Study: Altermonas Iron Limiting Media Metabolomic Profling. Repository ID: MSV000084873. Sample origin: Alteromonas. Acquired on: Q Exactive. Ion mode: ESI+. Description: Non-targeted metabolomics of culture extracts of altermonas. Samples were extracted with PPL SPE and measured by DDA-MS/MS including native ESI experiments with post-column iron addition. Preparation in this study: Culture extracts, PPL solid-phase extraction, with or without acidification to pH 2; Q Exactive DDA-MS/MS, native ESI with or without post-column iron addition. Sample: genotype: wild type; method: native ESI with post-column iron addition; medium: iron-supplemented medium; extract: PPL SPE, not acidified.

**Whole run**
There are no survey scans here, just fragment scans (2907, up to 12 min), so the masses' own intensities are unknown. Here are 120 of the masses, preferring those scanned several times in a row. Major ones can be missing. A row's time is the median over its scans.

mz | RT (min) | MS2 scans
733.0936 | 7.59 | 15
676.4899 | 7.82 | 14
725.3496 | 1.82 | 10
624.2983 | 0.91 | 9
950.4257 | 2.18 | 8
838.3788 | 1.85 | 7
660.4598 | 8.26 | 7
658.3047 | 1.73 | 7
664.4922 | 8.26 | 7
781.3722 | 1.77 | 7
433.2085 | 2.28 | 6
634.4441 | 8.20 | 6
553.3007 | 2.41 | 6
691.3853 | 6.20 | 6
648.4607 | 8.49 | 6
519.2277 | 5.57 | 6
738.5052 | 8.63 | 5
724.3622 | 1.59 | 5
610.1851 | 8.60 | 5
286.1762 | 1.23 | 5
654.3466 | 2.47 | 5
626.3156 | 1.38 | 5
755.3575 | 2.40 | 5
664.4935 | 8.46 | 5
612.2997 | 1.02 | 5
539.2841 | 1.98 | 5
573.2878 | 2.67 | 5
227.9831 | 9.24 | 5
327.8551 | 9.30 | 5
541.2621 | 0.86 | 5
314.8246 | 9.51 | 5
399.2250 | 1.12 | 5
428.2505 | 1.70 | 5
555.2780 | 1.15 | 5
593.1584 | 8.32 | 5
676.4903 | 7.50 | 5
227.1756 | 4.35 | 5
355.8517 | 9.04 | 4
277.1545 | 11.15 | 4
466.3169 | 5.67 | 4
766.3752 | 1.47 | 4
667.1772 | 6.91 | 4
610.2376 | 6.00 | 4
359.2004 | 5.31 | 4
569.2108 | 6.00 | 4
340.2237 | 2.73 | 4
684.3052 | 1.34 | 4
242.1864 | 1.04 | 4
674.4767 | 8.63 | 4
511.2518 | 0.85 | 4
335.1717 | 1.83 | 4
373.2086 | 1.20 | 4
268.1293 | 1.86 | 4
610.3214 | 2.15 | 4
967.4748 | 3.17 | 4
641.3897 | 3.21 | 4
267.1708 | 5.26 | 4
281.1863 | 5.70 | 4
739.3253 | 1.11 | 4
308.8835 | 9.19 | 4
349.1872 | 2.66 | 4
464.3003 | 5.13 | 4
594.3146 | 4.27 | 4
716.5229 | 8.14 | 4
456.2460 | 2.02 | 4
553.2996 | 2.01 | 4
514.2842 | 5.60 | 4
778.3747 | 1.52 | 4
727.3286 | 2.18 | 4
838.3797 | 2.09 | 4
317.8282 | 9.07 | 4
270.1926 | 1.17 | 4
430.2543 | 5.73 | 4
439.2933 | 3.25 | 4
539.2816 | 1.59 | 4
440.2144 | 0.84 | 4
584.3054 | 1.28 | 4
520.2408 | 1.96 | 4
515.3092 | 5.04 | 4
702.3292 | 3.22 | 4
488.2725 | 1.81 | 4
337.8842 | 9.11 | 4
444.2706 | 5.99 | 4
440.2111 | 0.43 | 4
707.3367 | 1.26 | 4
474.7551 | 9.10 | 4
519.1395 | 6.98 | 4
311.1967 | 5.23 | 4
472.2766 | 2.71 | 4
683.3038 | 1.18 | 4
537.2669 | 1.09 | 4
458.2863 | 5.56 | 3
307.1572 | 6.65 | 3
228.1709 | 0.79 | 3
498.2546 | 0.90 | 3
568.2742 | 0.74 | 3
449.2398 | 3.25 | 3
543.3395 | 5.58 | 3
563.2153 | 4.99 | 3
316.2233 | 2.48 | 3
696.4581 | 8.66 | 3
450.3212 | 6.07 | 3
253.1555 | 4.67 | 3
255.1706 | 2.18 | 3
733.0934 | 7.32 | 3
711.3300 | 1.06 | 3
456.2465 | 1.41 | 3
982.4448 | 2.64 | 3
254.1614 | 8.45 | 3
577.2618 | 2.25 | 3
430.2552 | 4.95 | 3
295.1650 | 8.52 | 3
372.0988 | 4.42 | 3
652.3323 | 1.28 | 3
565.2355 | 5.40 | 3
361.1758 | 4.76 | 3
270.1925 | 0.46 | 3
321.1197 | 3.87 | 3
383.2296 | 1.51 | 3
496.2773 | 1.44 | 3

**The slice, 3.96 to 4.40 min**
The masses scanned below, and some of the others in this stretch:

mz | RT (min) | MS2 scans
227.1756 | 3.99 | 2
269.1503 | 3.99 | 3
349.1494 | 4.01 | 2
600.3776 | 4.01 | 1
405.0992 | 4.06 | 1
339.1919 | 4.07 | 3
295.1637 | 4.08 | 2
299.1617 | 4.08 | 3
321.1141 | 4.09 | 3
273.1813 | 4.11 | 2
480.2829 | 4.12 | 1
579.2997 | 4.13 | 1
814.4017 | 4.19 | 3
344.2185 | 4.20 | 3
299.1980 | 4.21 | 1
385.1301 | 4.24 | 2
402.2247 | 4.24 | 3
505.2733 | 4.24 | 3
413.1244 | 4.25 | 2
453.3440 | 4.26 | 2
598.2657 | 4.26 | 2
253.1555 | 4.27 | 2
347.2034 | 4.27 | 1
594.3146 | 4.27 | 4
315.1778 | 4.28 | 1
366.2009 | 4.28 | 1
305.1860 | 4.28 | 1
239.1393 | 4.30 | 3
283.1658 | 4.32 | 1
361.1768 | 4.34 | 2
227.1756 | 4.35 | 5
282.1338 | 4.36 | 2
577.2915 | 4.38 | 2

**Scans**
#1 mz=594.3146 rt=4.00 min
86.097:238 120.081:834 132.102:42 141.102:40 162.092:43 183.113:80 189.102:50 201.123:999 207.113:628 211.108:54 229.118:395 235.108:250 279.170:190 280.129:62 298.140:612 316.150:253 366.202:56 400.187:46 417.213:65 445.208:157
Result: C28H44N5O9+; most likely C28H43N5O9 as [M+H]+. No structure assigned. (p = 0.97).
Peaks:
  86.097 C5H12N+
  120.081 C8H10N+
  132.102 C6H14NO2+
  141.102 C7H13N2O+
  162.092 C10H12NO+
  183.113 C9H15N2O2+
  189.102 C11H13N2O+
  201.123 C9H17N2O3+
  207.113 C11H15N2O2+
  211.108 C10H15N2O3+
  229.118 C10H17N2O4+
  235.108 C12H15N2O3+
  279.170 C15H23N2O3+
  280.129 C13H18N3O4+
  298.140 C13H20N3O5+
  316.150 C13H22N3O6+
  366.202 C18H28N3O5+
  400.187 C21H26N3O5+
  445.208 C22H29N4O6+

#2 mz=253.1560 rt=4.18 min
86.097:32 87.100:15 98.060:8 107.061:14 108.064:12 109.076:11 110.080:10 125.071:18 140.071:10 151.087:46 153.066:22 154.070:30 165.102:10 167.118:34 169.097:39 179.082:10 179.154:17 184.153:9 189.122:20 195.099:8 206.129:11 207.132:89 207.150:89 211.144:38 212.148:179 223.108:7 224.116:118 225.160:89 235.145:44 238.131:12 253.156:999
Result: Tentative composition C13H21N2O3+. (p = 0.74).
Peaks:
  86.097 C5H12N+
  98.060 C5H8NO+
  107.061 C6H7N2+
  109.076 C6H9N2+
  125.071 C6H9N2O+
  140.071 C7H10NO2+
  151.087 C8H11N2O+
  153.066 C7H9N2O2+
  165.102 C9H13N2O+ (loss of C4H8O2)
  167.118 C9H15N2O+ (loss of C4H6O2)
  169.097 C8H13N2O2+ (loss of C5H8O)
  179.082 C9H11N2O2+ (loss of C4H10O)
  179.154 C11H19N2+ (loss of C2H2O3)
  207.150 C12H19N2O+ (loss of CH2O2)
  211.144 C11H19N2O2+ (loss of C2H2O)
  223.108 C11H15N2O3+ (loss of C2H6)
  224.116 C11H16N2O3+•
  225.160 C12H21N2O2+ (loss of CO)
  235.145 C13H19N2O2+ (loss of H2O)
  253.156 C13H21N2O3+ precursor

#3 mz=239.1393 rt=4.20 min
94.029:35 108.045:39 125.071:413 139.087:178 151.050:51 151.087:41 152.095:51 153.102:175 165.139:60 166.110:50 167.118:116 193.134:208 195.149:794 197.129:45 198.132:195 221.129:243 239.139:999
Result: Tentative composition C12H19N2O3+. (p = 0.68).
Peaks:
  94.029 C5H4NO+
  108.045 C6H6NO+
  125.071 C6H9N2O+
  139.087 C7H11N2O+
  151.050 C7H7N2O2+ (loss of C5H12O)
  151.087 C8H11N2O+ (loss of C4H8O2)
  153.102 C8H13N2O+ (loss of C4H6O2)
  165.139 C10H17N2+ (loss of C2H2O3)
  167.118 C9H15N2O+ (loss of C3H4O2)
  193.134 C11H17N2O+ (loss of CH2O2)
  195.149 C11H19N2O+ (loss of CO2)
  197.129 C10H17N2O2+ (loss of C2H2O)
  221.129 C12H17N2O2+ (loss of H2O)
  239.139 C12H19N2O3+ precursor

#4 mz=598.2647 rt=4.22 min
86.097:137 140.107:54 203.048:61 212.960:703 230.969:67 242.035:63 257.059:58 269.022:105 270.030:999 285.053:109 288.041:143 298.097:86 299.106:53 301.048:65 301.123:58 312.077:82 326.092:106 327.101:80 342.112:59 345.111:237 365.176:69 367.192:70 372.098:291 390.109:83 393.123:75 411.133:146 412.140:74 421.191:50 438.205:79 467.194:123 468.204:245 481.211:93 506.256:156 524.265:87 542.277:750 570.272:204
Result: Low-mass fragments fit 140.107 C8H14NO+, 86.097 C5H12N+.

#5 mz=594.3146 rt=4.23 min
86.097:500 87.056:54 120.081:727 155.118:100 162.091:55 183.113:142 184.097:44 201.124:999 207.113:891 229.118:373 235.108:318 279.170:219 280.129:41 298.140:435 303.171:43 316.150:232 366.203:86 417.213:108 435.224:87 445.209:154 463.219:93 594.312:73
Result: C28H44N5O9+; most likely C28H43N5O9 as [M+H]+. No structure assigned. (p = 0.97).
Peaks:
  86.097 C5H12N+
  87.056 C3H7N2O+
  120.081 C8H10N+
  155.118 C8H15N2O+
  162.091 C10H12NO+
  183.113 C9H15N2O2+
  184.097 C9H14NO3+
  201.124 C9H17N2O3+
  207.113 C11H15N2O2+
  229.118 C10H17N2O4+
  235.108 C12H15N2O3+
  279.170 C15H23N2O3+
  280.129 C13H18N3O4+
  298.140 C13H20N3O5+
  303.171 C17H23N2O3+
  316.150 C13H22N3O6+
  366.203 C18H28N3O5+
  435.224 C21H31N4O6+
  445.209 C22H29N4O6+
  463.219 C22H31N4O7+
  594.312 C28H44N5O9+ precursor

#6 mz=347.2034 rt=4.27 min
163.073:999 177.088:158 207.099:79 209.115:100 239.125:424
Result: [M+H]+ of C13H26N6O5; best candidate, uncertain: COCNc1nc(N(COC)COC)nc(N(COC)COC)n1. (p = 0.69).
Peaks:
  163.073 C6H7N6+
  177.088 C7H9N6+
Ranked candidates for C13H26N6O5 [M+H]+:
  COCNc1nc(N(COC)COC)nc(N(COC)COC)n1: 69%
  something else: 31%

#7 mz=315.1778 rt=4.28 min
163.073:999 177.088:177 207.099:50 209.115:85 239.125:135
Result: Unassigned.

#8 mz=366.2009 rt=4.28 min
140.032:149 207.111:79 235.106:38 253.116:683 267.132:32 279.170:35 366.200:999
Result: C16H29N3NaO5+; most likely C16H29N3O5 as [M+Na]+. No structure assigned. (p = 0.74).
Peaks:
  140.032 C4H7NNaO3+
  207.111 C9H16N2NaO2+
  235.106 C10H16N2NaO3+
  253.116 C10H18N2NaO4+
  267.132 C11H20N2NaO4+ (loss of C5H9NO)
  279.170 C15H23N2O3+
  366.200 C16H29N3NaO5+ precursor

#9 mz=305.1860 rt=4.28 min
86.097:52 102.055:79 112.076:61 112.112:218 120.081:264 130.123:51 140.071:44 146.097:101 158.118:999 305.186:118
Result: The ion is C17H25N2O3+. (p = 0.99). Class: Carboxylic acids and derivatives.
Peaks:
  86.097 C5H12N+
  102.055 C4H8NO2+
  112.076 C6H10NO+
  112.112 C7H14N+
  120.081 C8H10N+
  130.123 C7H16NO+
  140.071 C7H10NO2+
  146.097 C10H12N+
  158.118 C8H16NO2+
  305.186 C17H25N2O3+ precursor
Ranked candidates for C17H24N2O3 [M+H]+:
  CC(C)CC(NC(C)C(=O)N1CCc2ccccc21)C(=O)O (in silico): 7%
  Ethylaminobenzylmethylcarbonyl group, CCCCC(C(=O)O)N1CCNC(Cc2ccccc2)C1=O: 7%
  something else: 86%

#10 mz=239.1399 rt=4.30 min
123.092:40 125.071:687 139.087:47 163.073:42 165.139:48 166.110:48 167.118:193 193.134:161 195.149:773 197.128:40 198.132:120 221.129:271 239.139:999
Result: Tentative composition C12H19N2O3+. (p = 0.68).
Peaks:
  123.092 C7H11N2+
  125.071 C6H9N2O+
  139.087 C7H11N2O+
  165.139 C10H17N2+ (loss of C2H2O3)
  167.118 C9H15N2O+ (loss of C3H4O2)
  193.134 C11H17N2O+ (loss of CH2O2)
  195.149 C11H19N2O+ (loss of CO2)
  197.128 C10H17N2O2+ (loss of C2H2O)
  221.129 C12H17N2O2+ (loss of H2O)
  239.139 C12H19N2O3+ precursor

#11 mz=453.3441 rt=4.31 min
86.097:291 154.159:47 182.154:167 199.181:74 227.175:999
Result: The ion is C24H45N4O4+. (p = 0.99). Class: Carboxylic acids and derivatives.
Peaks:
  86.097 C5H12N+
  154.159 C10H20N+
  182.154 C11H20NO+
  199.181 C11H23N2O+
  227.175 C12H23N2O2+

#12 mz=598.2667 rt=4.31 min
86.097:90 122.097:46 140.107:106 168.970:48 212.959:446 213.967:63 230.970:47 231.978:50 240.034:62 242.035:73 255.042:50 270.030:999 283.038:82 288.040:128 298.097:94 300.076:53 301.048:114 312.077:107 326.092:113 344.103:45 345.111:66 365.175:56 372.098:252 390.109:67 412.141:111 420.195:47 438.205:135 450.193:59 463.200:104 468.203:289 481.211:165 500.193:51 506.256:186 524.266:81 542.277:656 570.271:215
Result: Mass differences fit CO to 570.271. Low-mass fragments fit 140.107 C8H14NO+, 86.097 C5H12N+.

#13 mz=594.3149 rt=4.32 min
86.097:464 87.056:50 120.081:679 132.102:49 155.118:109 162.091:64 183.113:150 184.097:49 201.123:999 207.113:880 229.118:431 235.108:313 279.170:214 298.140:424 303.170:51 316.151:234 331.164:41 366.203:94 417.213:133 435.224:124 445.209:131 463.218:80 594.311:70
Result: C28H44N5O9+; most likely C28H43N5O9 as [M+H]+. No structure assigned. (p = 0.97).
Peaks:
  86.097 C5H12N+
  87.056 C3H7N2O+
  120.081 C8H10N+
  132.102 C6H14NO2+
  155.118 C8H15N2O+
  162.091 C10H12NO+
  183.113 C9H15N2O2+
  184.097 C9H14NO3+
  201.123 C9H17N2O3+
  207.113 C11H15N2O2+
  229.118 C10H17N2O4+
  235.108 C12H15N2O3+
  279.170 C15H23N2O3+
  298.140 C13H20N3O5+
  303.170 C17H23N2O3+
  316.151 C13H22N3O6+
  331.164 C18H23N2O4+
  366.203 C18H28N3O5+
  435.224 C21H31N4O6+
  445.209 C22H29N4O6+
  463.218 C22H31N4O7+
  594.311 C28H44N5O9+ precursor

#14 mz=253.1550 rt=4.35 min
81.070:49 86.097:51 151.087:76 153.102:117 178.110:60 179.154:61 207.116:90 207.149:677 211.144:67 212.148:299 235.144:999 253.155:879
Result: The ion is C13H21N2O3+. (p = 0.99).
Peaks:
  81.070 C6H9+
  86.097 C5H12N+
  151.087 C8H11N2O+
  153.102 C8H13N2O+
  179.154 C11H19N2+ (loss of C2H2O3)
  207.149 C12H19N2O+ (loss of CH2O2)
  211.144 C11H19N2O2+ (loss of C2H2O)
  235.144 C13H19N2O2+ (loss of H2O)
  253.155 C13H21N2O3+ precursor

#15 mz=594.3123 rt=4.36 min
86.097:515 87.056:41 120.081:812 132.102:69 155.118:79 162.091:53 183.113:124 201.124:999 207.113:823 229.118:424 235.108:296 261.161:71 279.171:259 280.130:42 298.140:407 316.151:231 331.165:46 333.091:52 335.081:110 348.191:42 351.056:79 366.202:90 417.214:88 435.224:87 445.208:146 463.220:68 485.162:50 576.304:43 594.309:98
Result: C28H44N5O9+; most likely C28H43N5O9 as [M+H]+. No structure assigned. (p = 0.97).
Peaks:
  86.097 C5H12N+
  87.056 C3H7N2O+
  120.081 C8H10N+
  132.102 C6H14NO2+
  155.118 C8H15N2O+
  162.091 C10H12NO+
  183.113 C9H15N2O2+
  201.124 C9H17N2O3+
  207.113 C11H15N2O2+
  229.118 C10H17N2O4+
  235.108 C12H15N2O3+
  261.161 C15H21N2O2+
  279.171 C15H23N2O3+
  280.130 C13H18N3O4+
  298.140 C13H20N3O5+
  316.151 C13H22N3O6+
  331.165 C18H23N2O4+
  348.191 C18H26N3O4+
  351.056 C13H11N4O8+
  366.202 C18H28N3O5+
  435.224 C21H31N4O6+
  445.208 C22H29N4O6+
  463.220 C22H31N4O7+
  576.304 C28H42N5O8+ (loss of H2O)
  594.309 C28H44N5O9+ precursor

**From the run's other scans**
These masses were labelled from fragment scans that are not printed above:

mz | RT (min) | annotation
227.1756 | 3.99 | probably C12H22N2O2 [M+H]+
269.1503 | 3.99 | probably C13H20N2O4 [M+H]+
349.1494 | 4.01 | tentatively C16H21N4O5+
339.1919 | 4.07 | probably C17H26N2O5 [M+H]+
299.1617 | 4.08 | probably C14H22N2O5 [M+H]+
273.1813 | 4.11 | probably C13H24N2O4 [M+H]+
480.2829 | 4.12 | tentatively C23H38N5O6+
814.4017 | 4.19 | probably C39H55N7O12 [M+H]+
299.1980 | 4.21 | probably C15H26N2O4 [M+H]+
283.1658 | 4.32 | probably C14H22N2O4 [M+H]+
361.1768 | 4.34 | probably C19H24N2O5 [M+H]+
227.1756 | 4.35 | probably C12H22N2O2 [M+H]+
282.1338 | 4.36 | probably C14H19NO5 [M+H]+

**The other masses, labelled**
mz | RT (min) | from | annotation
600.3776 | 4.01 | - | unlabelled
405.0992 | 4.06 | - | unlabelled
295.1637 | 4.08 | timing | probably [M+Na]+ of the molecule that gives 273.1813 (C13H24N2O4)
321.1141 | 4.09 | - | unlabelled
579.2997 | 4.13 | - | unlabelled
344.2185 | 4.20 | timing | probably [M+H]+ of the molecule that gives 366.2009 (C16H29N3O5)
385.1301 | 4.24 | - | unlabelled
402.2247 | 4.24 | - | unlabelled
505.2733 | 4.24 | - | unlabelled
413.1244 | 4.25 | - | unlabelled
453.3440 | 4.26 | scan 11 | C24H45N4O4+
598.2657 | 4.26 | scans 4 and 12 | unlabelled
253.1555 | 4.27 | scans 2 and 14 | tentatively C13H21N2O3+
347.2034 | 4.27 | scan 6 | tentatively COCNc1nc(N(COC)COC)nc(N(COC)COC)n1, C13H26N6O5 [M+H]+, usually a lab contaminant
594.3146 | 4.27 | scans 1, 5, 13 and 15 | probably C28H43N5O9 [M+H]+
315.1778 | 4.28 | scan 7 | unlabelled
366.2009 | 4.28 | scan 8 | probably C16H29N3O5 [M+Na]+
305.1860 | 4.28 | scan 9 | C17H25N2O3+
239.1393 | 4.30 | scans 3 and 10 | tentatively C12H19N2O3+
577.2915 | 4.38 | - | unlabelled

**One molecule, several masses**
- At 4.11 min, 2 masses probably come from one molecule, C13H24N2O4: 273.1813 [M+H]+ and 295.1637 [M+Na]+.
- At 4.28 min, 2 masses probably come from one molecule, C16H29N3O5: 366.2009 [M+Na]+ and 344.2185 [M+H]+.